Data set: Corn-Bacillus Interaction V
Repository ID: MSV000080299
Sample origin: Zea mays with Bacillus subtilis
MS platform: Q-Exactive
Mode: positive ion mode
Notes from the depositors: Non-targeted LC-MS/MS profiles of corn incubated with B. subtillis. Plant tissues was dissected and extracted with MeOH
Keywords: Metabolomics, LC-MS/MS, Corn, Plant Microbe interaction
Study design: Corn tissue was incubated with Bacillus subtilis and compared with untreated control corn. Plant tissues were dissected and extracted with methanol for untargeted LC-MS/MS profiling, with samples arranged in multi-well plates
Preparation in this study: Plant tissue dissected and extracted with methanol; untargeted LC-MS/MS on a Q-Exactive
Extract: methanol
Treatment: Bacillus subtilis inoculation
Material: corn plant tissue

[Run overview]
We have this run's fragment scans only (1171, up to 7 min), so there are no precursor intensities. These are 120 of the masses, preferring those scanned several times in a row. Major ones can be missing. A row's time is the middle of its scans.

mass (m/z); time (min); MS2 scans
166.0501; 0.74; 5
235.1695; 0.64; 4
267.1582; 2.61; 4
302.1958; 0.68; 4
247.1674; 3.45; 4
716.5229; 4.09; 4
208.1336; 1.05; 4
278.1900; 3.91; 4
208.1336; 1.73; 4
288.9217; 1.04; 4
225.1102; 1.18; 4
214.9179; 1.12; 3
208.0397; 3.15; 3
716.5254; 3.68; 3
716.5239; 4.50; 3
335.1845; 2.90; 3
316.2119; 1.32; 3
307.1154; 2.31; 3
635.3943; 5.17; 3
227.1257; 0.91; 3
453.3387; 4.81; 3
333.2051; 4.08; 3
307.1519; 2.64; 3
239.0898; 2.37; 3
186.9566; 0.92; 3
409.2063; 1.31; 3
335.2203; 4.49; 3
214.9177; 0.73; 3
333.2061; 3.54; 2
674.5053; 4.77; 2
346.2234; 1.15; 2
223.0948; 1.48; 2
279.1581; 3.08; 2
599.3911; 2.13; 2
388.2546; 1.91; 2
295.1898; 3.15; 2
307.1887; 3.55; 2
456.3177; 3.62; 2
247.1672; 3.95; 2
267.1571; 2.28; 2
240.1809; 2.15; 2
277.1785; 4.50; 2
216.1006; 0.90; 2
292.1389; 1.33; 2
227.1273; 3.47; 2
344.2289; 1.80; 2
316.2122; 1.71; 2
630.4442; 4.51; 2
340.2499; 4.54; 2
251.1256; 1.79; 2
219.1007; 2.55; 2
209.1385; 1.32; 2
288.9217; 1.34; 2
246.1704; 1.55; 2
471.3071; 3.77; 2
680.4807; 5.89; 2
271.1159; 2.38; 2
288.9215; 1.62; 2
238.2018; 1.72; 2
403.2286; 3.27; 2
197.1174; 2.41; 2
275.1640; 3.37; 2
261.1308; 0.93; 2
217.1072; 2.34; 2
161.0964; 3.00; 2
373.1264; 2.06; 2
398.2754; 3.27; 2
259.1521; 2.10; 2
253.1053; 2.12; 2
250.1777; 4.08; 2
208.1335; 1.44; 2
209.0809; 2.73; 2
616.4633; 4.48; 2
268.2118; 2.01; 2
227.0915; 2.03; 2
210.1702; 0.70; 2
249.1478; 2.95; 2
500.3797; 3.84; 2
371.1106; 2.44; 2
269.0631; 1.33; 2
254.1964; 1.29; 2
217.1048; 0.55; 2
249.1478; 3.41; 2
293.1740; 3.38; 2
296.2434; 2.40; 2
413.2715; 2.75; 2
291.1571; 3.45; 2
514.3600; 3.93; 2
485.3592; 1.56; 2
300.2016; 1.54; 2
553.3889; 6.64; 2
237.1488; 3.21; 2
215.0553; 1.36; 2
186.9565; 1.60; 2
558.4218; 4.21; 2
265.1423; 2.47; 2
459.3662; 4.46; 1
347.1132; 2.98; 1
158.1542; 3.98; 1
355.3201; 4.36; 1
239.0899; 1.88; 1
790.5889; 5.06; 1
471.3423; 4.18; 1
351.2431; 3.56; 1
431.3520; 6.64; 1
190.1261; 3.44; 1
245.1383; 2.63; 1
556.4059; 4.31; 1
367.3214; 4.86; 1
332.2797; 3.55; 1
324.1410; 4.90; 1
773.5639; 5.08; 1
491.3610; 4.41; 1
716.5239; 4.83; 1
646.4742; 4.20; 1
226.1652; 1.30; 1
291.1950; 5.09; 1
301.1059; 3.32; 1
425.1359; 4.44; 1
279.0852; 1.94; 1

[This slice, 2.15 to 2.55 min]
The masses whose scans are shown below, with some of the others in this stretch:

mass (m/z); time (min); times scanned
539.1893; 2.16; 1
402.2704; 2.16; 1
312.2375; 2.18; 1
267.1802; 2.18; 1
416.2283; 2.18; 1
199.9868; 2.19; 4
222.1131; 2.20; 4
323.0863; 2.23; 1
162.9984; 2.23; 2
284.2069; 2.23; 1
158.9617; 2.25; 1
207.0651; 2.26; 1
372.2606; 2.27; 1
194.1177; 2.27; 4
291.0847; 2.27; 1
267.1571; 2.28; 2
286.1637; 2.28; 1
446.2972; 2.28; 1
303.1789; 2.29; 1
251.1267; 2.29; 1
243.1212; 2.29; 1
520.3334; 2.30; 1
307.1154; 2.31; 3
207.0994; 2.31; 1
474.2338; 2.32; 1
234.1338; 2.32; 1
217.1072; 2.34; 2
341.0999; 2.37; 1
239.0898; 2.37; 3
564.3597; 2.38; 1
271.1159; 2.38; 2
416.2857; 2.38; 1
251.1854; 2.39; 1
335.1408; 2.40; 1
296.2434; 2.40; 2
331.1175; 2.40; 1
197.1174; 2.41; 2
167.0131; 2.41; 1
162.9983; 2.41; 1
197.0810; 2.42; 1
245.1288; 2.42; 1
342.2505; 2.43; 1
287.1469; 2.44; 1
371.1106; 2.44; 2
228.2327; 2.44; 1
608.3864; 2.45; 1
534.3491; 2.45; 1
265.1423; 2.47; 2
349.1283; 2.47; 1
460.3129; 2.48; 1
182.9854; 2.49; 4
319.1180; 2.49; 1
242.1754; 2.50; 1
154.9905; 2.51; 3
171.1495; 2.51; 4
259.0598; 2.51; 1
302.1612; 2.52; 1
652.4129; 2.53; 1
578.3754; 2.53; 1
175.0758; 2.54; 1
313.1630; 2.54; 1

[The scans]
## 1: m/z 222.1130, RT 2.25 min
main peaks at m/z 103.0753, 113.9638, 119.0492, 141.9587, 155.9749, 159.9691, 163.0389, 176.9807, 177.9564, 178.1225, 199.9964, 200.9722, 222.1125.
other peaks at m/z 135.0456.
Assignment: Best ion formula, uncertain: C12H16NO3+.

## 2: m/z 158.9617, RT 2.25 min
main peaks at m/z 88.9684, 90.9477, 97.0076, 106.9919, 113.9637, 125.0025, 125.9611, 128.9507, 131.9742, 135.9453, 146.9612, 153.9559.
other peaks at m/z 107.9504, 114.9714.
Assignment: Reads as salt cluster ion.

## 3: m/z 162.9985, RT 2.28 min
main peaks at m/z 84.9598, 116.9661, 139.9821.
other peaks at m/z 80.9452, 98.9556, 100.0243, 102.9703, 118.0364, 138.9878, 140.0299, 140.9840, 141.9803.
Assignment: Reads as inorganic or metal-containing ion.

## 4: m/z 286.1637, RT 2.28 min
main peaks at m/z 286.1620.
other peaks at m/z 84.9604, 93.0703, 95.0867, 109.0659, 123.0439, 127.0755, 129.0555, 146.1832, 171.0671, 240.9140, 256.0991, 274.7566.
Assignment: Small ions: 93.0703 C7H9+. No confident formula. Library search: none.

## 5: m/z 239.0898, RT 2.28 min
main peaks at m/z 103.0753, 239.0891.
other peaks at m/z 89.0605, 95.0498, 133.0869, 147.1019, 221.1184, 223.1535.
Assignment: Tentatively Lactone G (AA-DEG), O=C1CCCCC(=O)OCCOCCO1 (C10H16O5, [M+Na]+). Another ion of the same compound would help confirm this.
Annotated peaks: 89.0605 C4H9O2+ (C6H7NaO3 lost); 95.0498 C6H7O+ (C4H9NaO4 lost); 103.0753 C5H11O2+ (C5H5NaO3 lost); 133.0869 C6H13O3+ (C4H3NaO2 lost); 147.1019 C7H15O3+ (C3HNaO2 lost); 239.0891 precursor

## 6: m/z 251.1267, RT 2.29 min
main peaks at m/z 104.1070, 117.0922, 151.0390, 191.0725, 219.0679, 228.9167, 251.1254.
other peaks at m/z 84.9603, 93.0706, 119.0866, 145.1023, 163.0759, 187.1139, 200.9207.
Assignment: Small ions: 104.1070 C5H14NO+, 93.0706 C7H9+. No confident formula. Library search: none.

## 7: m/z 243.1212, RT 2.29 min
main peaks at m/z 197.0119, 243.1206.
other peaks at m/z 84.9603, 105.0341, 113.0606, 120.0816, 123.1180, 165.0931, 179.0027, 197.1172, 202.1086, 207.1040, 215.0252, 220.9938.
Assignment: Small ions: 120.0816 C8H10N+. No confident formula. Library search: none.

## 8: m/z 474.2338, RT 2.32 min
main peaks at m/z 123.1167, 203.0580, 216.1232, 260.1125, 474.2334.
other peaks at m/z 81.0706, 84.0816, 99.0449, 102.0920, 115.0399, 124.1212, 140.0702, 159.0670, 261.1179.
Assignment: Best ion formula, uncertain: C22H36NO10+.
Annotated peaks: 81.0706 C6H9+; 84.0816 C5H10N+; 99.0449 C5H7O2+; 102.0920 C5H12NO+; 115.0399 C5H7O3+; 123.1167 C9H15+; 140.0702 C7H10NO2+; 159.0670 C10H9NO+•; 203.0580 C11H9NO3+•; 216.1232 C10H18NO4+; 260.1125 C11H18NO6+; 474.2334 precursor

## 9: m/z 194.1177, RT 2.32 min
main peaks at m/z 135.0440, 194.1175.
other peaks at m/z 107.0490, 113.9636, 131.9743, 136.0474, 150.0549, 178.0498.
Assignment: Likely formula C11H15NO2 ([M+H]+, ion C11H16NO2+).
Annotated peaks: 107.0490 C7H7O+ (C4H9NO lost); 135.0440 C8H7O2+ (C3H9N lost); 150.0549 C8H8NO2+ (C3H8 lost); 194.1175 precursor

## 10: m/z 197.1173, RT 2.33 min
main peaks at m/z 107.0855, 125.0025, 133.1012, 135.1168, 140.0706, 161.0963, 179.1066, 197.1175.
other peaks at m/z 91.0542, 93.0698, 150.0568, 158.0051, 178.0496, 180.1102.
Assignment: [M+H]+ of C11H16O3, probably Loliolide, CC1(C)CC(O)CC2(C)OC(=O)C=C12.
Candidates for C11H16O3 [M+H]+, with the chance of each: Loliolide, CC1(C)CC(O)CC2(C)OC(=O)C=C12 (0.81); none of these (0.19)
Annotated peaks: 91.0542 C7H7+ (C4H10O3 lost); 93.0698 C7H9+ (C4H8O3 lost); 107.0855 C8H11+ (C3H6O3 lost); 133.1012 C10H13+ (CH2O2 + H2O lost); 135.1168 C10H15+ (CH2O3 lost); 161.0963 C11H13O+ (2 H2O lost); 179.1066 C11H15O2+ (H2O lost); 197.1175 precursor

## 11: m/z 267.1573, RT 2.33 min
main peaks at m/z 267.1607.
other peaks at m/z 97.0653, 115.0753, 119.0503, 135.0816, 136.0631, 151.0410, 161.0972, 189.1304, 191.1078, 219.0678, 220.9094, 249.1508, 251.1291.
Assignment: Best ion formula, uncertain: C15H23O4+. A better scan would help confirm this.

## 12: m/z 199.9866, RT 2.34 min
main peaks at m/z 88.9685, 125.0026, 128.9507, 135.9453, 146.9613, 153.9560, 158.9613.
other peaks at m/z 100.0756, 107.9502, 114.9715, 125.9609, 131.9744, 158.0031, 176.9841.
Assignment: Reads as inorganic or metal-containing ion.

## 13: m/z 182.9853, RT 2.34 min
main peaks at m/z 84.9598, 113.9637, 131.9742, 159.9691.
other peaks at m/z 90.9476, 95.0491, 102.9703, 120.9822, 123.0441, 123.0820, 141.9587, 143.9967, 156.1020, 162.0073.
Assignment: Reads as inorganic or metal-containing ion.

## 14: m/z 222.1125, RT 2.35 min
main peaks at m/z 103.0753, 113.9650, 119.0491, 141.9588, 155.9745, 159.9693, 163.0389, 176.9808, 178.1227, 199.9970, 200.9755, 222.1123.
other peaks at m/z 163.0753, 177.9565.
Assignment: Best ion formula, uncertain: C12H16NO3+.

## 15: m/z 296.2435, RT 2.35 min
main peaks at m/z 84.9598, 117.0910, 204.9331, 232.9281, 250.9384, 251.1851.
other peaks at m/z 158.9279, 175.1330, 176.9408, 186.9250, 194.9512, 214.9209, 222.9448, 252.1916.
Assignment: Reads as inorganic or metal-containing ion. A better scan would help confirm this.

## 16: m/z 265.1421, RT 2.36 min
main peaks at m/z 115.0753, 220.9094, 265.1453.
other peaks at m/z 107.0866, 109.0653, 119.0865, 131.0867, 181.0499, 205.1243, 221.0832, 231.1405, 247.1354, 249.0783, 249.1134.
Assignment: Best ion formula, uncertain: C15H21O4+.

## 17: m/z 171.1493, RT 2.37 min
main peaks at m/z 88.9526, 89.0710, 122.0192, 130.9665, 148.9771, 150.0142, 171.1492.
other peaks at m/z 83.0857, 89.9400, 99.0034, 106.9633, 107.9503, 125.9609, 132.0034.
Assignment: Composition C9H19N2O+; not identified further. Another ion of the same compound would help confirm this. Much of the strong signal is not assigned to this ion.

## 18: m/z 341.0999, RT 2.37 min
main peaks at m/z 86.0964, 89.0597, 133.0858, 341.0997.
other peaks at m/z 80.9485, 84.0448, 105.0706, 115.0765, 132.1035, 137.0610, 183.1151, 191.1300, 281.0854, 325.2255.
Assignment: Small ions: 89.0597 C4H9O2+, 86.0964 C5H12N+. No confident formula. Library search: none.

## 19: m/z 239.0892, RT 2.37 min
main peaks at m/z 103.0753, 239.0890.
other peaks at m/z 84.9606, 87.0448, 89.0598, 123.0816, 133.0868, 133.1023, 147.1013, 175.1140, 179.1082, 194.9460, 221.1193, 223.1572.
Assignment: Tentatively Lactone G (AA-DEG), O=C1CCCCC(=O)OCCOCCO1 (C10H16O5, [M+Na]+). Another ion of the same compound would help confirm this.
Annotated peaks: 87.0448 C4H7O2+ (C6H9NaO3 lost); 89.0598 C4H9O2+ (C6H7NaO3 lost); 103.0753 C5H11O2+ (C5H5NaO3 lost); 133.0868 C6H13O3+ (C4H3NaO2 lost); 147.1013 C7H15O3+ (C3HNaO2 lost); 239.0890 precursor

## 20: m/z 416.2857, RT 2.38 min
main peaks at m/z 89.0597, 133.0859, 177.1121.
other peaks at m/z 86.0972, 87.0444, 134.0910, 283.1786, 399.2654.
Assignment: Likely formula C18H38O9 ([M+NH4]+, ion C18H42NO9+). Likely class: Organooxygen compounds.
Candidates for C18H38O9 [M+NH4]+, with the chance of each: 3,6,9,12,15,18,21,24-octaoxahexacosan-1-ol, CCOCCOCCOCCOCCOCCOCCOCCOCCO (0.41); none of these (0.59)
Annotated peaks: 87.0444 C4H7O2+; 89.0597 C4H9O2+; 133.0859 C6H13O3+; 177.1121 C8H17O4+

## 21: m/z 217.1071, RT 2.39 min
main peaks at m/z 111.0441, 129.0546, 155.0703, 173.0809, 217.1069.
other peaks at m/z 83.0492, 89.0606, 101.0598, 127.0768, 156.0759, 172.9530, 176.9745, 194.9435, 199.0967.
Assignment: Comes out with scan 5, and the two masses fit one molecule, C10H16O5, as [M+Na]+ there and [M+H]+ here. Tentatively Lactone G (AA-DEG), O=C1CCCCC(=O)OCCOCCO1 (C10H16O5, [M+H]+).
Candidates for C10H16O5 [M+H]+, with the chance of each: Lactone G (AA-DEG), O=C1CCCCC(=O)OCCOCCO1 (0.62); none of these (0.38)
Annotated peaks: 83.0492 C5H7O+ (C5H10O4 lost); 89.0606 C4H9O2+ (C6H8O3 lost); 101.0598 C5H9O2+ (C5H8O3 lost); 111.0441 C6H7O2+ (C4H10O3 lost); 129.0546 C6H9O3+ (C4H8O2 lost); 155.0703 C8H11O3+ (C2H6O2 lost); 173.0809 C8H13O4+ (C2H4O lost); 199.0967 C10H15O4+ (H2O lost); 217.1069 precursor

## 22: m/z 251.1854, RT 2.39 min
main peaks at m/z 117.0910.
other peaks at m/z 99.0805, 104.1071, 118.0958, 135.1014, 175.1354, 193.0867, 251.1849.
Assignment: Best ion formula, uncertain: C12H27O5+. A better scan would help confirm this.
Candidates for C12H26O5 [M+H]+, with the chance of each: Tetrapropylene glycol, CC(O)COC(C)COC(C)COC(C)CO (0.11); 2,2'-(Oxydimethanediyl)bis(2-ethylpropane-1,3-diol), CCC(CO)(CO)COCC(CC)(CO)CO (0.04); 3,6,9,12,15-Pentaoxaheptadecane, CCOCCOCCOCCOCCOCC (0.04); none of these (0.81)
Annotated peaks: 99.0805 C6H11O+; 117.0910 C6H13O2+ (C6H14O3 lost); 135.1014 C6H15O3+ (C6H12O2 lost); 251.1849 precursor

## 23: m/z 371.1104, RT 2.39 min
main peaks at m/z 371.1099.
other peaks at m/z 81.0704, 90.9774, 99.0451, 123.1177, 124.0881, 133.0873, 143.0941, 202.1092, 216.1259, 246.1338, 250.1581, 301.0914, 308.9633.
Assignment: Small ions: 123.1177 C9H15+, 99.0451 C5H7O2+, 81.0704 C6H9+. No confident formula. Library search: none.

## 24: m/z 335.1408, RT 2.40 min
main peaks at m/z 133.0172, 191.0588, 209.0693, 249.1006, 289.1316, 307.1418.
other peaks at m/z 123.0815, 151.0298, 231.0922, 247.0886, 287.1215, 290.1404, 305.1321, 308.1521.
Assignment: Reads as calcium adduct ion (CaC17H24N2ONa+).

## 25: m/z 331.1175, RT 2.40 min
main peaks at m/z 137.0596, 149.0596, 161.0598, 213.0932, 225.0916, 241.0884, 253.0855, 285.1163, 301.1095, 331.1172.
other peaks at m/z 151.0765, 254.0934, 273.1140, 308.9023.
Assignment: [M+H]+ of C18H18O6; a weak lead is Ficusal, COc1cc(C2Oc3c(OC)cc(C=O)cc3C2CO)ccc1O or something close to it.
Candidates for C18H18O6 [M+H]+, with the chance of each: Ficusal, COc1cc(C2Oc3c(OC)cc(C=O)cc3C2CO)ccc1O (0.34); COc1cc(O)cc(C2Oc3c(OC)cc(C=O)cc3C2CO)c1 (0.10); none of these (0.56)
Annotated peaks: 137.0596 C8H9O2+ (C10H10O4 lost); 149.0596 C9H9O2+ (C9H10O4 lost); 161.0598 C10H9O2+ (C8H10O4 lost); 225.0916 C15H13O2+ (C3H6O4 lost); 253.0855 C16H13O3+ (C2H6O3 lost); 254.0934 C16H14O3+•; 273.1140 C16H17O4+ (C2H2O2 lost); 331.1172 precursor

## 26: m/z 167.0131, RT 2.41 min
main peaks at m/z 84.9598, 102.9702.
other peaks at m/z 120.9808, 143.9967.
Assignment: Reads as inorganic or metal-containing ion.

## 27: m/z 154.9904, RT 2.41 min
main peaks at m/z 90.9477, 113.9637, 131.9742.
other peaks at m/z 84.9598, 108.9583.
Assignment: Reads as iron adduct ion (FeC4H7N2O+).

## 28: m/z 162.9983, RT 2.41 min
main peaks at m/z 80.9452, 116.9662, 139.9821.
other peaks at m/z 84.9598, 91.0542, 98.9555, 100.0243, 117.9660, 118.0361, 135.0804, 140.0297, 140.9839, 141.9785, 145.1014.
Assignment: Reads as inorganic or metal-containing ion.

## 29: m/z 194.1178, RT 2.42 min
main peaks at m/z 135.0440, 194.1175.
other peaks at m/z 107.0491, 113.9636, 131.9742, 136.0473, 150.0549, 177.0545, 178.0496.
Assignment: Likely formula C11H15NO2 ([M+H]+, ion C11H16NO2+).
Annotated peaks: 107.0491 C7H7O+ (C4H9NO lost); 135.0440 C8H7O2+ (C3H9N lost); 150.0549 C8H8NO2+ (C3H8 lost); 194.1175 precursor

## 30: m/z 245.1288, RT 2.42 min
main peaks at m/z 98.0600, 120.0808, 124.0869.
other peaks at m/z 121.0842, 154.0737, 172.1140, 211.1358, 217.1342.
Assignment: Mass differences fit CO to 217.1342. Candidate ion formulas, none certain: C14H17N2O2+ 0.81. Under C14H17N2O2+: peaks explained: 217.1342 C13H17N2O+, 120.0808 C8H10N+, 98.0600 C5H8NO+. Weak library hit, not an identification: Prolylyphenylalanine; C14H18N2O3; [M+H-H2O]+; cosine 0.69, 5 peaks.

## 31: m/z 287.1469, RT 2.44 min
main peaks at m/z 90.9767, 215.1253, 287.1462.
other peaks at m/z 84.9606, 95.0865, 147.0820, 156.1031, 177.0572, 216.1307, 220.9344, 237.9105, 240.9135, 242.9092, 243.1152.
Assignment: Best ion formula, uncertain: C12H24NaO6+.

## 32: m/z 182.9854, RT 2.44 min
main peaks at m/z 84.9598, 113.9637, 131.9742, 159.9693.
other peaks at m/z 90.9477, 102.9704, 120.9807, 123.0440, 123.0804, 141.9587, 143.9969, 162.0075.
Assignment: Reads as inorganic or metal-containing ion.

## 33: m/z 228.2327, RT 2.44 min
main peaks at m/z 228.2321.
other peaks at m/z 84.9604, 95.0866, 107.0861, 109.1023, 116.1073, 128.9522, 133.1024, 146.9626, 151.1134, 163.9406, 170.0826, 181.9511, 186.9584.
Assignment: Reads as inorganic or metal-containing ion. A better scan would help confirm this.

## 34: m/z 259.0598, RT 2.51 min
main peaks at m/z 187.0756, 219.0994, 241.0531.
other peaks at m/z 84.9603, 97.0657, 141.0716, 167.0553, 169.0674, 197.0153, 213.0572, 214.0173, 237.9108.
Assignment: Likely formula C14H10O5 ([M+H]+, ion C14H11O5+). Much of the strong signal is not assigned to this ion.

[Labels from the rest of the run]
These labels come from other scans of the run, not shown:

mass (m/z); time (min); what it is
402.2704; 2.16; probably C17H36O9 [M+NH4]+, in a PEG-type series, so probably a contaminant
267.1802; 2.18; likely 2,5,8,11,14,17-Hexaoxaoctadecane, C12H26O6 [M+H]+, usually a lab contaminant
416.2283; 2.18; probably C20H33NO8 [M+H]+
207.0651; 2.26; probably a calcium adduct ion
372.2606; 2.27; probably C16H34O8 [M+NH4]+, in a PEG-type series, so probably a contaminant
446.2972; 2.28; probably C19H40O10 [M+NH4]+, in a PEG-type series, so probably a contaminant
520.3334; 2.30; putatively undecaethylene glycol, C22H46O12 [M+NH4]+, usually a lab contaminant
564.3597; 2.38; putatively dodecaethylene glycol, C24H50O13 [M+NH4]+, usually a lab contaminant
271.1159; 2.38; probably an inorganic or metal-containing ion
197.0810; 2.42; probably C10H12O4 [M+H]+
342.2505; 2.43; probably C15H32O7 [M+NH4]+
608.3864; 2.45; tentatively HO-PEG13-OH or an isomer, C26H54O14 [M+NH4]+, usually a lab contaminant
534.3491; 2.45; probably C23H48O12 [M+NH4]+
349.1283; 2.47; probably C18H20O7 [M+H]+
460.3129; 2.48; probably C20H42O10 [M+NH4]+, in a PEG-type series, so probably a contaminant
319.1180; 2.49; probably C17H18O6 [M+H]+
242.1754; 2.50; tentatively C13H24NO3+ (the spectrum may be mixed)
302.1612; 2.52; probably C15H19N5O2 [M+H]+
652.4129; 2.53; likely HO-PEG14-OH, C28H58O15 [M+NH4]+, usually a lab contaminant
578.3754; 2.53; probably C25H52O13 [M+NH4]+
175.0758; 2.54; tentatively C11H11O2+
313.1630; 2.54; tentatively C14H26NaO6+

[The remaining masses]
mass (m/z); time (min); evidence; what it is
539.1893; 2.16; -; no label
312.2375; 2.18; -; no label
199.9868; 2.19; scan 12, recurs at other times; probably an inorganic or metal-containing ion (perhaps background, or a peak's tail)
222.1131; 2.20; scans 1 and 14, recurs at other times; tentatively C12H16NO3+ (perhaps background, or a peak's tail)
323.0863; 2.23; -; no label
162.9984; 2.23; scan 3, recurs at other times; probably an inorganic or metal-containing ion (perhaps background, or a peak's tail)
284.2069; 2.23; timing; probably [M+NH4]+ of the molecule that gives 267.1802 (likely 2,5,8,11,14,17-Hexaoxaoctadecane), usually a lab contaminant
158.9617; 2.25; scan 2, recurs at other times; probably a salt cluster ion (perhaps background, or a peak's tail)
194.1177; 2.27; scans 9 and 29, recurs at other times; probably C11H15NO2 [M+H]+ (perhaps background, or a peak's tail)
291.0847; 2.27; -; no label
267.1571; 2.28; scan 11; tentatively C15H23O4+
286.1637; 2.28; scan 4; no label
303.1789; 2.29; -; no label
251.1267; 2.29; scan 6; no label
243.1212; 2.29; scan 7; no label
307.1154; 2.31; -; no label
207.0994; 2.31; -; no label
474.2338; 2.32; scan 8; tentatively C22H36NO10+
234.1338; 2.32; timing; probably [M+NH4]+ of the molecule that gives 217.1072 (tentatively Lactone G (AA-DEG)), usually a lab contaminant
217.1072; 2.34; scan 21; tentatively Lactone G (AA-DEG), C10H16O5 [M+H]+, usually a lab contaminant
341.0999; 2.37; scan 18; no label
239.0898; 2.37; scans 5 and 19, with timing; probably [M+Na]+ of the molecule that gives 217.1072 (tentatively Lactone G (AA-DEG)), usually a lab contaminant
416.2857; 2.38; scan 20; probably C18H38O9 [M+NH4]+, in a PEG-type series, so probably a contaminant
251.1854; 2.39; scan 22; tentatively C12H27O5+
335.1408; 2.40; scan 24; probably a calcium adduct ion
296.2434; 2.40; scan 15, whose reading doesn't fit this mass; no label
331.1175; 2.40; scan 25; tentatively Ficusal or an isomer, C18H18O6 [M+H]+
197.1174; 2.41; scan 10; likely Loliolide, C11H16O3 [M+H]+
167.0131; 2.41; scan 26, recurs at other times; probably an inorganic or metal-containing ion (perhaps background, or a peak's tail)
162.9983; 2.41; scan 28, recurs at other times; probably an inorganic or metal-containing ion (perhaps background, or a peak's tail)
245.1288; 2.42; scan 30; no label
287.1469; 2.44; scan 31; tentatively C12H24NaO6+
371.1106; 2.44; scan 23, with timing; probably [M+Na]+ of the molecule that gives 349.1283 (C18H20O7)
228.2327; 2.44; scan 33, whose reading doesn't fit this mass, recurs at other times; no label (perhaps background, or a peak's tail)
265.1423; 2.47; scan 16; tentatively C15H21O4+
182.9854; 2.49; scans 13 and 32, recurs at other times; probably an inorganic or metal-containing ion (perhaps background, or a peak's tail)
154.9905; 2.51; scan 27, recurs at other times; probably an iron adduct ion (perhaps background, or a peak's tail)
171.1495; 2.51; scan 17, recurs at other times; probably C9H19N2O+ (the spectrum may be mixed) (perhaps background, or a peak's tail)
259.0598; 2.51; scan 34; probably C14H10O5 [M+H]+ (the spectrum may be mixed)

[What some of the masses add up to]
- At 2.18 min, 2 masses probably come from one molecule, likely 2,5,8,11,14,17-Hexaoxaoctadecane (C12H26O6), usually a lab contaminant: 267.1802 [M+H]+ and 284.2069 [M+NH4]+.
- At 2.34 min, 3 masses probably come from one molecule, tentatively Lactone G (AA-DEG) (C10H16O5), usually a lab contaminant: 217.1072 [M+H]+, 239.0898 [M+Na]+ and 234.1338 [M+NH4]+.
- At 2.47 min, 2 masses probably come from one molecule, C18H20O7: 349.1283 [M+H]+ and 371.1106 [M+Na]+.